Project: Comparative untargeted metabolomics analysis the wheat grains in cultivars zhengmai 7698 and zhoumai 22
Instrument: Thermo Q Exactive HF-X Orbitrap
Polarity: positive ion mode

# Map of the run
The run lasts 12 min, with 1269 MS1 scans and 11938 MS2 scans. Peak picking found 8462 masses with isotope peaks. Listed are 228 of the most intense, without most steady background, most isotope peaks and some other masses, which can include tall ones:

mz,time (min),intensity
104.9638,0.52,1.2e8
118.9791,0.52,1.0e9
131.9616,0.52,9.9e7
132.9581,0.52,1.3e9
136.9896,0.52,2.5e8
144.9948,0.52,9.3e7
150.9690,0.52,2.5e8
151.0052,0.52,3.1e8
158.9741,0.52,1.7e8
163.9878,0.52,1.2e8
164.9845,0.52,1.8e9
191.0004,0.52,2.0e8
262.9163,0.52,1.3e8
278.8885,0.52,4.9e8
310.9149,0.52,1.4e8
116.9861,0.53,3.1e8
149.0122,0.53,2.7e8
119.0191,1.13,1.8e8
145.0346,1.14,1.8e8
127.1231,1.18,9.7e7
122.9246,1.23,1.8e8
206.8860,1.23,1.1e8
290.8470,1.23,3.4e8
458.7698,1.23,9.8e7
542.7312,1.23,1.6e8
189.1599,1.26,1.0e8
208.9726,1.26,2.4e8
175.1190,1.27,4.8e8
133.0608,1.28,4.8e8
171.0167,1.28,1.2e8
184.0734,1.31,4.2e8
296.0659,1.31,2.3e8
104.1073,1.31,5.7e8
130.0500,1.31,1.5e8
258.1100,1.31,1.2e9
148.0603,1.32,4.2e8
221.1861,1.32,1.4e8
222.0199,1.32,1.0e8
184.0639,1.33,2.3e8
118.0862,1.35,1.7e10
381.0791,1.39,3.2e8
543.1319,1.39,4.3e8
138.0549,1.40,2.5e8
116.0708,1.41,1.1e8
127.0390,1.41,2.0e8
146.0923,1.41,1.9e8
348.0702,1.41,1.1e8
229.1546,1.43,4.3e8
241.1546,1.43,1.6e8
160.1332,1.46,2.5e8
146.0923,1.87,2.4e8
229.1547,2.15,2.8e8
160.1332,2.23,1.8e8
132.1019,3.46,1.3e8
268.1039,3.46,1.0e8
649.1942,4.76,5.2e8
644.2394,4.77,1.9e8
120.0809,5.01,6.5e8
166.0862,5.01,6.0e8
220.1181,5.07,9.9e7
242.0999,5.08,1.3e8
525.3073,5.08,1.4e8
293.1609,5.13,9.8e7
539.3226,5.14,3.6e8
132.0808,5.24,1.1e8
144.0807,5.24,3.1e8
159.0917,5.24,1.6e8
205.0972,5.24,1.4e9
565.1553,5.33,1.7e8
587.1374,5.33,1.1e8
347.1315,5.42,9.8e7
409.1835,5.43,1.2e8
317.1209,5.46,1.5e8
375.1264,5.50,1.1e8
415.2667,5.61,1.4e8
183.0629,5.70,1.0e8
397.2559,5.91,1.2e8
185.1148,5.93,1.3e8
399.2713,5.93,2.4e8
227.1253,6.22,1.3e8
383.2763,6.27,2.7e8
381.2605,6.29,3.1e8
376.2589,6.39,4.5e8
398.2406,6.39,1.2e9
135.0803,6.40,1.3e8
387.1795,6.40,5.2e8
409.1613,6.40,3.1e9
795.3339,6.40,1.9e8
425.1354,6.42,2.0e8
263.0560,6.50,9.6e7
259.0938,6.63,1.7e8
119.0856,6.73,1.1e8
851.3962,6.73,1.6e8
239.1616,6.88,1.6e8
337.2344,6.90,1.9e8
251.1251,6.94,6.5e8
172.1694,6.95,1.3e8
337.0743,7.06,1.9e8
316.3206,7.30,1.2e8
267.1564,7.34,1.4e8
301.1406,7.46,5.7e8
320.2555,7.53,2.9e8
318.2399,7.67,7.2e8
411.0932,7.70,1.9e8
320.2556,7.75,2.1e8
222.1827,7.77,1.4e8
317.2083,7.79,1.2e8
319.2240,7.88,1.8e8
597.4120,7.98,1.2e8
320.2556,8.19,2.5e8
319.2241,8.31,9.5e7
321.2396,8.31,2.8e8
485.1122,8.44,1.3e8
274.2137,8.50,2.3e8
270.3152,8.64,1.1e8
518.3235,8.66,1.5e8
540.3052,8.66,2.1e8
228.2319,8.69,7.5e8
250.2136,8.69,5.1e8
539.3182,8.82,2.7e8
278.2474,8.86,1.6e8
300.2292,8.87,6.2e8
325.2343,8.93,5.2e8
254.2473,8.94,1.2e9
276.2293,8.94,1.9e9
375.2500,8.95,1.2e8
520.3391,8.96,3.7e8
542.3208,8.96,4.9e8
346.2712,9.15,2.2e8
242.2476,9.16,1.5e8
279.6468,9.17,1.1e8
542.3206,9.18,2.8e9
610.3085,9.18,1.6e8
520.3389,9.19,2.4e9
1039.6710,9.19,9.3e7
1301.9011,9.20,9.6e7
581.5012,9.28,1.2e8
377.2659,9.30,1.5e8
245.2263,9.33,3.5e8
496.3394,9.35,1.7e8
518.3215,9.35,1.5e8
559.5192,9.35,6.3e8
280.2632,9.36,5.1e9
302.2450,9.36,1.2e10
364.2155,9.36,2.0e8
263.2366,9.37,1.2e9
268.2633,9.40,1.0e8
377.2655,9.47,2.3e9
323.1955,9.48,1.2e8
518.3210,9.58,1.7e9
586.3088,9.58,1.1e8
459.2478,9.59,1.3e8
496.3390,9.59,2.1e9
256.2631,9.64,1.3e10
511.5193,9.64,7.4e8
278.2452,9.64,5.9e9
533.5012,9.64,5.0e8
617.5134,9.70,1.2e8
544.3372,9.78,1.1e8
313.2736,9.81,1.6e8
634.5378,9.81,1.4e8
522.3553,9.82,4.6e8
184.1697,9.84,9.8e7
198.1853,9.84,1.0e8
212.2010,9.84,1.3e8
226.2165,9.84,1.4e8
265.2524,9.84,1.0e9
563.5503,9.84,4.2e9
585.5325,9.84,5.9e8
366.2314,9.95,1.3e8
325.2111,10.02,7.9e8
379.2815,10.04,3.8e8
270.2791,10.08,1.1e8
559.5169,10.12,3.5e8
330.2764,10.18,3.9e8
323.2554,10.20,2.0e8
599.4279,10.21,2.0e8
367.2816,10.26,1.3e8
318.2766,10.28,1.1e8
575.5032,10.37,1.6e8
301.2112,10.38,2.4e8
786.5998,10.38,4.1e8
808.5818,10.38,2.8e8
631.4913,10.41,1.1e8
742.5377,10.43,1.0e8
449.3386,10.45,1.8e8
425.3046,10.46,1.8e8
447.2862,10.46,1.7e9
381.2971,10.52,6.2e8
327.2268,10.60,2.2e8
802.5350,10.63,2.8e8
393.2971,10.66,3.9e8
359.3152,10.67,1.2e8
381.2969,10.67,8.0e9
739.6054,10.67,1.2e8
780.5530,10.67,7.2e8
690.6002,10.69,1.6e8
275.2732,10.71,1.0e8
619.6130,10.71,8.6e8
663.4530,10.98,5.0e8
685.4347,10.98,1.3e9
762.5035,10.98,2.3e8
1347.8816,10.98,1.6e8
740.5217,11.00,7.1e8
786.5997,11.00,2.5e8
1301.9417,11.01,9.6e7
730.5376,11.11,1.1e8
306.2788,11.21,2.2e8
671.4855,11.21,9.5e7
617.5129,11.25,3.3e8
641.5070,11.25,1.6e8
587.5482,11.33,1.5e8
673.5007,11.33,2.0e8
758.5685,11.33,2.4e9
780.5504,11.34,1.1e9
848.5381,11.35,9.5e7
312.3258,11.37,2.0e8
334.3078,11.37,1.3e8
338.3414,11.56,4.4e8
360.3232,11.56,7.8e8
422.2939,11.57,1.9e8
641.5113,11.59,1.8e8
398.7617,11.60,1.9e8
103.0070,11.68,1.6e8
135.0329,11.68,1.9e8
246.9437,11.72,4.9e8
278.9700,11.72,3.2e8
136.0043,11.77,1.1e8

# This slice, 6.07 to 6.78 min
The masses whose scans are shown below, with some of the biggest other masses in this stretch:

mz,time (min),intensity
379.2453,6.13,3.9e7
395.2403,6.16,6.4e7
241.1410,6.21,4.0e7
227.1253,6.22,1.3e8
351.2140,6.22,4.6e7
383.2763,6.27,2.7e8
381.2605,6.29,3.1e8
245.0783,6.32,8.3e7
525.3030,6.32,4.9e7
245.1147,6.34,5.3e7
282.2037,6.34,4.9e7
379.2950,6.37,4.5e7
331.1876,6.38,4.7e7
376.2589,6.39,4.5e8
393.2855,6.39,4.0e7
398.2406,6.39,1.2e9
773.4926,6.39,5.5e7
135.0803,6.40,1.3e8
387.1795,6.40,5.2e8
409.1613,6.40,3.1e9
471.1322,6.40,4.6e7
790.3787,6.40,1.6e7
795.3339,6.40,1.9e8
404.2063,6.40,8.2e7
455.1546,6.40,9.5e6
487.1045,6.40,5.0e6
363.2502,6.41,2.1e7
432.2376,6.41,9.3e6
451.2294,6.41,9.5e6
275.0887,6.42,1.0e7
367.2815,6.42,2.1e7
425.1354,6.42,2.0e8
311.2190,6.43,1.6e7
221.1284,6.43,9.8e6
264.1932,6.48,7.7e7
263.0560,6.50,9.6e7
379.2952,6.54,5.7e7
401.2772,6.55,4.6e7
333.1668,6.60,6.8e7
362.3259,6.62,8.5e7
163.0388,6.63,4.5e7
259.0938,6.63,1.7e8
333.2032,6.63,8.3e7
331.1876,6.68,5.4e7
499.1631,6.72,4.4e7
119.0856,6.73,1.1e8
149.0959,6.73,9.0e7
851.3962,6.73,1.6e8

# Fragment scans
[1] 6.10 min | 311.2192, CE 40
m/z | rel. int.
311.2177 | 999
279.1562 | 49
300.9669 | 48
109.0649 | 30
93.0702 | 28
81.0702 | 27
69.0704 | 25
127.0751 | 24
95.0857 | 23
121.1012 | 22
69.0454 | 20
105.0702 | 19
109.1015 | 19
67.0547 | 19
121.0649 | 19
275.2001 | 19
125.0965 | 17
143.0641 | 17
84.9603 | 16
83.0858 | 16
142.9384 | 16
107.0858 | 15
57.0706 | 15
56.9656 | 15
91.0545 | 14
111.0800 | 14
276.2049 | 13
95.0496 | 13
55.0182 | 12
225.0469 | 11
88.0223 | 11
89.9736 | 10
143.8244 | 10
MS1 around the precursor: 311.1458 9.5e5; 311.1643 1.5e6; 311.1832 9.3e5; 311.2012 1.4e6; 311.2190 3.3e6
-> Mass differences fit 2 H2O to 275.2001. By mass alone: 109.1015 C8H13+, 107.0858 C8H11+, 105.0702 C8H9+, 95.0857 C7H11+, 95.0496 C6H7O+, 93.0702 C7H9+, 91.0545 C7H7+, 83.0858 C6H11+, 81.0702 C6H9+, 69.0704 C5H9+, 69.0454 C3H5N2+, 67.0547 C5H7+, 57.0706 C4H9+, 55.0182 C3H3O+. Often a marker: 91.0545 (benzyl or tropylium); isomers are possible. The spectrum may be mixed.

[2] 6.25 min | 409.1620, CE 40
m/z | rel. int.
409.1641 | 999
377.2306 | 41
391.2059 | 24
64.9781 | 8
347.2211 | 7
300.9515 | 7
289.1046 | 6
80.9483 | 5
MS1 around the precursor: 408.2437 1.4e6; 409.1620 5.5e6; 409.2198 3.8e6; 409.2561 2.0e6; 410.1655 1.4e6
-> Ion formula probably C22H26NaO6+. A better scan would help confirm this. The spectrum may be mixed.

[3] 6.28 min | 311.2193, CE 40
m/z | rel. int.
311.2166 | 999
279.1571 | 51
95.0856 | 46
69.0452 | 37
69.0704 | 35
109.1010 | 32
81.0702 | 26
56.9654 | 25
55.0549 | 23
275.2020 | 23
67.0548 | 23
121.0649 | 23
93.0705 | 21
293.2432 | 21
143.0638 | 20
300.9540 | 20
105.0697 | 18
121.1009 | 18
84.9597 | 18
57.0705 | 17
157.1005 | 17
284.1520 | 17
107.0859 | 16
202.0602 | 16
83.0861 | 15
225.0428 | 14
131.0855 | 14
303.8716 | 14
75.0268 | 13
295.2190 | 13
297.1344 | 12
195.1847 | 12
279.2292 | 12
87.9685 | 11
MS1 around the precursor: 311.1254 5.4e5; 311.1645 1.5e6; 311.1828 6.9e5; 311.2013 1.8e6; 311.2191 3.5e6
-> By mass alone: 109.1010 C8H13+, 107.0859 C8H11+, 105.0697 C8H9+, 95.0856 C7H11+, 93.0705 C7H9+, 83.0861 C6H11+, 81.0702 C6H9+, 69.0704 C5H9+, 69.0452 C3H5N2+, 67.0548 C5H7+, 57.0705 C4H9+, 55.0549 C4H7+. The spectrum may be mixed.

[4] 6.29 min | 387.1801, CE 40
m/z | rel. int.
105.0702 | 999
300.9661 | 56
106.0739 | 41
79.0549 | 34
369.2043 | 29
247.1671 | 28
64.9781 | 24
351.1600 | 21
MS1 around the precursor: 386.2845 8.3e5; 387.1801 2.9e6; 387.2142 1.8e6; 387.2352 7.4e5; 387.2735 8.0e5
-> Appears at about the same time as scan 2, and together they fit one molecule, C22H26O6, as [M+Na]+ there and [M+H]+ here. Tentatively Cc1ccc(C2OC3COC(c4ccc(C)cc4)OC3C(C(O)CO)O2)cc1 (C22H26O6, [M+H]+). (p = 0.57) The spectrum may be mixed.
Candidates for C22H26O6 [M+H]+, with the chance of each: Cc1ccc(C2OC3COC(c4ccc(C)cc4)OC3C(C(O)CO)O2)cc1, p=57%; not listed, p=43%
Assigned peaks: 105.0702 = C8H9+

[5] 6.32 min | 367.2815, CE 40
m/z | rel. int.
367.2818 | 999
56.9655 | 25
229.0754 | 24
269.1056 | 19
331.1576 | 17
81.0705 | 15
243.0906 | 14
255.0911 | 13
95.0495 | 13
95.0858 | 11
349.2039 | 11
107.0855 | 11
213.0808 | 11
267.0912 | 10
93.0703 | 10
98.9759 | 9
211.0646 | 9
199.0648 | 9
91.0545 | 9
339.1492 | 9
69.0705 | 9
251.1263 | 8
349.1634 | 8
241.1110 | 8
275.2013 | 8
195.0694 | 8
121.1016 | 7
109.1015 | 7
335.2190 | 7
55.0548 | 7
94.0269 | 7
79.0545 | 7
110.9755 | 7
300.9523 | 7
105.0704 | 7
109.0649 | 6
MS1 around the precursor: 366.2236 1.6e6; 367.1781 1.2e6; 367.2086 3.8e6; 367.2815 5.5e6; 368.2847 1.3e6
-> By mass alone: 121.1016 C9H13+, 109.1015 C8H13+, 107.0855 C8H11+, 105.0704 C8H9+, 95.0858 C7H11+, 95.0495 C6H7O+, 93.0703 C7H9+, 91.0545 C7H7+, 81.0705 C6H9+, 79.0545 C6H7+, 69.0705 C5H9+, 55.0548 C4H7+. Often a marker: 91.0545 (benzyl or tropylium); isomers are possible. The spectrum may be mixed.

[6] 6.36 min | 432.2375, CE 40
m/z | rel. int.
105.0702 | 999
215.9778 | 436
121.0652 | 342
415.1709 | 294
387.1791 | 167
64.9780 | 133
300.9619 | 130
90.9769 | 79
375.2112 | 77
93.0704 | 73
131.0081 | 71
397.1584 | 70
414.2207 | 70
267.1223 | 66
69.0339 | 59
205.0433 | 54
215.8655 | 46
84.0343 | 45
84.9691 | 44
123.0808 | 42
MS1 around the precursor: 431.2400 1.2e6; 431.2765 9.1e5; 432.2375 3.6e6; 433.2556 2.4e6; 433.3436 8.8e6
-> By mass alone: 121.0652 C8H9O+, 105.0702 C8H9+, 93.0704 C7H9+, 69.0339 C4H5O+.

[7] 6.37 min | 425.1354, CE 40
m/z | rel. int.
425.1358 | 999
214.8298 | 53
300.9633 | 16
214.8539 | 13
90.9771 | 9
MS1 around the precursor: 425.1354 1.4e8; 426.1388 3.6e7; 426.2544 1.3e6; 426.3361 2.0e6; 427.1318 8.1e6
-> Composition C22H26KO6+; not identified further. Another ion of the same compound would help confirm this.

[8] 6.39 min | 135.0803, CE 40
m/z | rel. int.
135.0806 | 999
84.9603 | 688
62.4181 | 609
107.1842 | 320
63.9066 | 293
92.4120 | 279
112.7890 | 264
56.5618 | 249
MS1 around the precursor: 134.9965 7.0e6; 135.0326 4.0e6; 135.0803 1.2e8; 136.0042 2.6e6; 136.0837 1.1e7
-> Ion formula probably C9H11O+. A better scan would help confirm this. Much of the strong signal is not assigned to this ion.

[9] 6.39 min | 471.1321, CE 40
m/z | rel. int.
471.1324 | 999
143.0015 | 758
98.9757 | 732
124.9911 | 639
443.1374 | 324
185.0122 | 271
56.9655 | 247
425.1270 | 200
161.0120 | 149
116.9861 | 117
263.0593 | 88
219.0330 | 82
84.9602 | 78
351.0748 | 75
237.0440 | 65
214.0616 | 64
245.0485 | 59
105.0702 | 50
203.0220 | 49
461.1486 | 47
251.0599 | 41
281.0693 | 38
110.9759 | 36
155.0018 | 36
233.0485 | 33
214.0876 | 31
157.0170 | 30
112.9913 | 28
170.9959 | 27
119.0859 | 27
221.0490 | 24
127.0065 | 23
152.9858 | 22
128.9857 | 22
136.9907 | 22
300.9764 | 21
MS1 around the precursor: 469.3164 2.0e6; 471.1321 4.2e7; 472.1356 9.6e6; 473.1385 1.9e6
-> Mass differences fit CO to 443.1374, CH2O2 to 425.1270. By mass alone: 105.0702 C8H9+.

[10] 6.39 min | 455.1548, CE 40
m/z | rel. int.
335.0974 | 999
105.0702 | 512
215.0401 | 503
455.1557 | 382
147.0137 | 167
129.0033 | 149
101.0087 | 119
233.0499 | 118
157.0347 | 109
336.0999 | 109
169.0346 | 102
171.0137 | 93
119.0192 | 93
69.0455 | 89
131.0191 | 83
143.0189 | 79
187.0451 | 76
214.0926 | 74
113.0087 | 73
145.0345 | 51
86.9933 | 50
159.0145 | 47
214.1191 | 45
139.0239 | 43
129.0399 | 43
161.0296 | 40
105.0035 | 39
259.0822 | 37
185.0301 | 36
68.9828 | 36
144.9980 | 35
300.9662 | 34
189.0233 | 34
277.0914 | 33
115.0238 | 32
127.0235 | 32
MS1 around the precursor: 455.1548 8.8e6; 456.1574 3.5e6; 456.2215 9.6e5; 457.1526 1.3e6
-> By mass alone: 105.0702 C8H9+, 69.0455 C3H5N2+.

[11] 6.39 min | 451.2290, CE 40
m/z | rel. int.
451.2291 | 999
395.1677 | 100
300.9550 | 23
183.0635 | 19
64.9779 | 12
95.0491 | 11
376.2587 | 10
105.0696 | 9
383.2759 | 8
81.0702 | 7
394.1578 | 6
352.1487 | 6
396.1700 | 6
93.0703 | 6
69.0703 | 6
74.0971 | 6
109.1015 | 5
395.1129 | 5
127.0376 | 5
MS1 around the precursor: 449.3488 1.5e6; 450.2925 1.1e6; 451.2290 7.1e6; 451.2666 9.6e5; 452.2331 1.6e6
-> Mass differences fit C4H8 to 395.1677. By mass alone: 109.1015 C8H13+, 105.0696 C8H9+, 93.0703 C7H9+, 81.0702 C6H9+, 74.0971 C4H12N+, 69.0703 C5H9+. Tentative formulas, best first: C26H34F3OS+ 0.23.

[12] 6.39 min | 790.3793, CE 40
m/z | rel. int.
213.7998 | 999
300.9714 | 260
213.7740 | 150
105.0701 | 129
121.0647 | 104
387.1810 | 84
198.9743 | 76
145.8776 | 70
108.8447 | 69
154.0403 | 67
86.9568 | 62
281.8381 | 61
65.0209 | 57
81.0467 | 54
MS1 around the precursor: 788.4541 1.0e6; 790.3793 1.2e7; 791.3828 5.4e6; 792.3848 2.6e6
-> Ion formula probably C44H56NO12+. Another ion of the same compound would help confirm this. Much of the strong signal is not assigned to this ion.

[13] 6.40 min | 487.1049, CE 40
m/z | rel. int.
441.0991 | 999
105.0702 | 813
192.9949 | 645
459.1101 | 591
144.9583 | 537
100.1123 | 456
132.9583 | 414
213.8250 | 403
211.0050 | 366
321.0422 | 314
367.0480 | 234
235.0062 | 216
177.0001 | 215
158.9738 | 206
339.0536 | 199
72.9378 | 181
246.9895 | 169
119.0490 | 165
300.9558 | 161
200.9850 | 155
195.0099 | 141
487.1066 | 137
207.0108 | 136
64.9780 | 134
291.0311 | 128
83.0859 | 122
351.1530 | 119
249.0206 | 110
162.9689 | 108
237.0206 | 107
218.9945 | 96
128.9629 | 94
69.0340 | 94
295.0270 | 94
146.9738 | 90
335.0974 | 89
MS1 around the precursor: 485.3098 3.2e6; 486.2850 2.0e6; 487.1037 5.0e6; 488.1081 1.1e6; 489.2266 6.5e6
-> Mass differences fit CO to 459.1101, CH2O2 to 441.0991. By mass alone: 105.0702 C8H9+, 100.1123 C6H14N+, 83.0859 C6H11+, 69.0340 C4H5O+.

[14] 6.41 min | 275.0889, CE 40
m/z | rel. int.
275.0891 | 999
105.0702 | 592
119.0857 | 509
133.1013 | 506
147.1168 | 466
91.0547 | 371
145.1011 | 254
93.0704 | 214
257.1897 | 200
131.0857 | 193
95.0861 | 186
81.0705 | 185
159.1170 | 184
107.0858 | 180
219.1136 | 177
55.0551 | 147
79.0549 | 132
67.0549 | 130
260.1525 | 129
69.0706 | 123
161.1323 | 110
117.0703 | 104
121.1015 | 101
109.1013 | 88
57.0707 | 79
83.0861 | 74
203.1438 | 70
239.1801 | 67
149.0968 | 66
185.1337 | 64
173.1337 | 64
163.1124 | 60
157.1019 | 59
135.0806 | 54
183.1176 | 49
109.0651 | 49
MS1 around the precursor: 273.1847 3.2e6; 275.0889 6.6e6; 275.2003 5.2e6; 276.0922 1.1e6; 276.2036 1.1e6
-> C13H16NaO5+; most likely C13H16O5 as [M+Na]+. No structure assigned. (p = 0.75).
Assigned peaks: 275.0891 = C13H16NaO5+ precursor; 163.1124 = C11H15O+ loss of C2HNaO4; 157.1019 = C12H13+ loss of CH3NaO5; 149.0968 = C10H13O+ loss of C3H3NaO4; 147.1168 = C11H15+ loss of C2HNaO5; 145.1011 = C11H13+ loss of C2H3NaO5; 135.0806 = C9H11O+ loss of C4H5NaO4; 133.1013 = C10H13+ loss of C3H3NaO5; 131.0857 = C10H11+ loss of C3H5NaO5; 121.1015 = C9H13+ loss of C4H3NaO5; 119.0857 = C9H11+ loss of C4H5NaO5; 117.0703 = C9H9+ loss of C4H7NaO5; 109.1013 = C8H13+ loss of C5H3NaO5; 109.0651 = C7H9O+ loss of C6H7NaO4; 107.0858 = C8H11+ loss of C5H5NaO5; 105.0702 = C8H9+ loss of C5H7NaO5; 95.0861 = C7H11+ loss of C6H5NaO5; 93.0704 = C7H9+ loss of C6H7NaO5; 91.0547 = C7H7+ loss of C6H9NaO5; 83.0861 = C6H11+ loss of C7H5NaO5; 81.0705 = C6H9+ loss of C7H7NaO5; 79.0549 = C6H7+ loss of C7H9NaO5; 69.0706 = C5H9+; 67.0549 = C5H7+; 57.0707 = C4H9+; 55.0551 = C4H7+

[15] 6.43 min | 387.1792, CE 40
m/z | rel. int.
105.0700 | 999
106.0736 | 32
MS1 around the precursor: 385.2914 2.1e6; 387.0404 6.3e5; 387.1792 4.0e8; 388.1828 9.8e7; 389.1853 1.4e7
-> Appears at about the same time as scan 2, and the two masses fit one molecule, C22H26O6, as [M+Na]+ there and [M+H]+ here. Tentatively Cc1ccc(C2OC3COC(c4ccc(C)cc4)OC3C(C(O)CO)O2)cc1 (C22H26O6, [M+H]+). (p = 0.59).
Candidates for C22H26O6 [M+H]+, with the chance of each: Cc1ccc(C2OC3COC(c4ccc(C)cc4)OC3C(C(O)CO)O2)cc1, p=59%; not listed, p=41%
Assigned peaks: 105.0700 = C8H9+

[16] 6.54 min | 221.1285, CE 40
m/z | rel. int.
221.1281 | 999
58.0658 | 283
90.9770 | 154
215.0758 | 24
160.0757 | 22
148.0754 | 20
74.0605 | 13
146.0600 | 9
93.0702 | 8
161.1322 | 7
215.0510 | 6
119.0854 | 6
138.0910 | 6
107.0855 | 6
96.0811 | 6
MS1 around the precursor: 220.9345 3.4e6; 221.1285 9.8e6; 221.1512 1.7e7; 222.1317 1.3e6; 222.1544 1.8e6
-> Tentatively O=c1cccc2n1CC1CC2CN(CO)C1 (C12H16N2O2, [M+H]+). (p = 0.51) The spectrum may be mixed.
Candidates for C12H16N2O2 [M+H]+, with the chance of each: O=c1cccc2n1CC1CC2CN(CO)C1, p=51%; CN1CC2CC(C1)C(O)n1c2cccc1=O, p=6%; not listed, p=43%
Assigned peaks: 221.1281 = C12H17N2O2+ precursor; 160.0757 = C10H10NO+ loss of C2H7NO; 148.0754 = C9H10NO+ loss of C3H7NO; 74.0605 = C3H8NO+ loss of C9H9NO; 58.0658 = C3H8N+ loss of C9H9NO2

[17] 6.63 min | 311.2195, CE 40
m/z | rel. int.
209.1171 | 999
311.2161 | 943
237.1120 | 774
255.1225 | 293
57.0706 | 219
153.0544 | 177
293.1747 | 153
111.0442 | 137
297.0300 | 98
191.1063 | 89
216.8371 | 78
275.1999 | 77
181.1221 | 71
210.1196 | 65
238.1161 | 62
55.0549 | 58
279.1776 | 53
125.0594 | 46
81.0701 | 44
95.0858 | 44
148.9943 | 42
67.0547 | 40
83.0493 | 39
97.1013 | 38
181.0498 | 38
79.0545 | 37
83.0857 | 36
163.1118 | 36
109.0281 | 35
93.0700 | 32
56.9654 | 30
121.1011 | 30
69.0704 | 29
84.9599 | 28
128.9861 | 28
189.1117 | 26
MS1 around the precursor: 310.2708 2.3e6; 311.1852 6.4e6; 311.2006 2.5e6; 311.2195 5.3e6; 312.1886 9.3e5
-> By mass alone: 57.0706 C4H9+, 55.0549 C4H7+. The spectrum may be mixed.

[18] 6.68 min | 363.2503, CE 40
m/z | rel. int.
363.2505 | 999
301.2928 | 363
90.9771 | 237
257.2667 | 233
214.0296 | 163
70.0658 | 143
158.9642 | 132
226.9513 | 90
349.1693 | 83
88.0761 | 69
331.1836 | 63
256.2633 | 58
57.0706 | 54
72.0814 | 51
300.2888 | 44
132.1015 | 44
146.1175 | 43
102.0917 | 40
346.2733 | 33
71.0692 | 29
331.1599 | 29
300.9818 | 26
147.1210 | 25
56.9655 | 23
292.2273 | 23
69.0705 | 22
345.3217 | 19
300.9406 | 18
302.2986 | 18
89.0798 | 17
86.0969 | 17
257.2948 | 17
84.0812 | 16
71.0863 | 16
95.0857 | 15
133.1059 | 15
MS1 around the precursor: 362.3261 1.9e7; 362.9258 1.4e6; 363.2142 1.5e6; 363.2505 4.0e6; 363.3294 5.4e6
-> By mass alone: 102.0917 C5H12NO+, 88.0761 C4H10NO+, 72.0814 C4H10N+, 70.0658 C4H8N+, 69.0705 C5H9+, 57.0706 C4H9+. Often a marker: 70.0658 (proline immonium); isomers are possible. The spectrum may be mixed.

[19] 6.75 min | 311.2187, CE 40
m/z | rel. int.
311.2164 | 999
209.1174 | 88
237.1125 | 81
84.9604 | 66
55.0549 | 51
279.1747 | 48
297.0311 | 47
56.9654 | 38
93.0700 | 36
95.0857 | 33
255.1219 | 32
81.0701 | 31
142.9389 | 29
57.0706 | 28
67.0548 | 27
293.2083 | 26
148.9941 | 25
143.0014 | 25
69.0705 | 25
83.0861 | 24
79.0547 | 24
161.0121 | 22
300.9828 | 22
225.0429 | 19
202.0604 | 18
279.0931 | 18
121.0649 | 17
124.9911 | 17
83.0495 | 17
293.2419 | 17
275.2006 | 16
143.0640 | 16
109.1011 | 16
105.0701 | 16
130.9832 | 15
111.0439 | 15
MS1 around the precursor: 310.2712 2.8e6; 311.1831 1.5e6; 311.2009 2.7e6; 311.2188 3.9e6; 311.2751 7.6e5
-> By mass alone: 109.1011 C8H13+, 105.0701 C8H9+, 95.0857 C7H11+, 93.0700 C7H9+, 83.0861 C6H11+, 83.0495 C5H7O+, 81.0701 C6H9+, 79.0547 C6H7+, 69.0705 C5H9+, 67.0548 C5H7+, 57.0706 C4H9+, 55.0549 C4H7+. The spectrum may be mixed.

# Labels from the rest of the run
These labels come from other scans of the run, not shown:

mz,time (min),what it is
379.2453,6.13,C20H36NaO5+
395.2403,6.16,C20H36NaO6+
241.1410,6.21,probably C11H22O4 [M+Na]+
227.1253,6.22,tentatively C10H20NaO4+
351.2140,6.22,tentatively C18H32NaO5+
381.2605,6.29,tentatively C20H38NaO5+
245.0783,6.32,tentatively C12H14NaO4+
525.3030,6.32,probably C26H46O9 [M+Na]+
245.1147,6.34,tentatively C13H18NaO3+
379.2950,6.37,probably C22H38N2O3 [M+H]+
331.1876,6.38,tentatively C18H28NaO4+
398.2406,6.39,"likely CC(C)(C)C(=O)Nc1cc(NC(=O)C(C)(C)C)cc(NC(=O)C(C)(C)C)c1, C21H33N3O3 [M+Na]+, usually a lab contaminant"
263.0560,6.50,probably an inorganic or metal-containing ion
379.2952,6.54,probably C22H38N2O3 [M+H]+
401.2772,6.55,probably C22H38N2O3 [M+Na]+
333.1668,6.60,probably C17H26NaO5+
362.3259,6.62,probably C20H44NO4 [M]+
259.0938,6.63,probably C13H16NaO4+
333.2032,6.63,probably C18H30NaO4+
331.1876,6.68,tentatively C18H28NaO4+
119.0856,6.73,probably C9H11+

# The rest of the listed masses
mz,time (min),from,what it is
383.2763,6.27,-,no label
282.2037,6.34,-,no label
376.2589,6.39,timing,"probably [M+H]+ of the molecule that gives 398.2406 (C21H33N3O3), usually a lab contaminant"
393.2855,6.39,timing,"probably [M+NH4]+ of the molecule that gives 398.2406 (C21H33N3O3), usually a lab contaminant"
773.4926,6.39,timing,"probably [2M+Na]+ of the molecule that gives 398.2406 (C21H33N3O3), usually a lab contaminant"
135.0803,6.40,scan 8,tentatively C9H11O+ (the spectrum may be mixed)
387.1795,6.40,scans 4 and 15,"tentatively Cc1ccc(C2OC3COC(c4ccc(C)cc4)OC3C(C(O)CO)O2)cc1, C22H26O6 [M+H]+ (the spectrum may be mixed)"
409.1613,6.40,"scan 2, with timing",probably [M+Na]+ of the molecule that gives 387.1795 (C22H26O6)
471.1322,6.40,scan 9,no label
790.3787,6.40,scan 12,tentatively C44H56NO12+ (the spectrum may be mixed)
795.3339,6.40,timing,probably [2M+Na]+ of the molecule that gives 387.1795 (C22H26O6)
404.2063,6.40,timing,probably [M+NH4]+ of the molecule that gives 387.1795 (C22H26O6)
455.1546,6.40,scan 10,no label
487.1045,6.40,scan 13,no label
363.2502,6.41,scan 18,no label
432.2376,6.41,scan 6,no label
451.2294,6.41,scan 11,no label
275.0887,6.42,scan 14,probably C13H16O5 [M+Na]+
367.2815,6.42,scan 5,no label
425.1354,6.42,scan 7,probably C22H26KO6+
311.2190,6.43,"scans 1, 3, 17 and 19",no label
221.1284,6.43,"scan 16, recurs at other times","tentatively O=c1cccc2n1CC1CC2CN(CO)C1, C12H16N2O2 [M+H]+ (the spectrum may be mixed) (perhaps background, or a peak's tail)"
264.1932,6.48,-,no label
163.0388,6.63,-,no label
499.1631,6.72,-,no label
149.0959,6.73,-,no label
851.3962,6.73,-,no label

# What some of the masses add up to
- At 6.39 min, 4 masses probably come from one molecule, likely CC(C)(C)C(=O)Nc1cc(NC(=O)C(C)(C)C)cc(NC(=O)C(C)(C)C)c1 (C21H33N3O3), usually a lab contaminant: 398.2406 [M+Na]+, 376.2589 [M+H]+, 393.2855 [M+NH4]+ and 773.4926 [2M+Na]+.
- At 6.40 min, 4 masses probably come from one molecule, tentatively Cc1ccc(C2OC3COC(c4ccc(C)cc4)OC3C(C(O)CO)O2)cc1 (C22H26O6): 387.1795 [M+H]+, 409.1613 [M+Na]+, 404.2063 [M+NH4]+ and 795.3339 [2M+Na]+.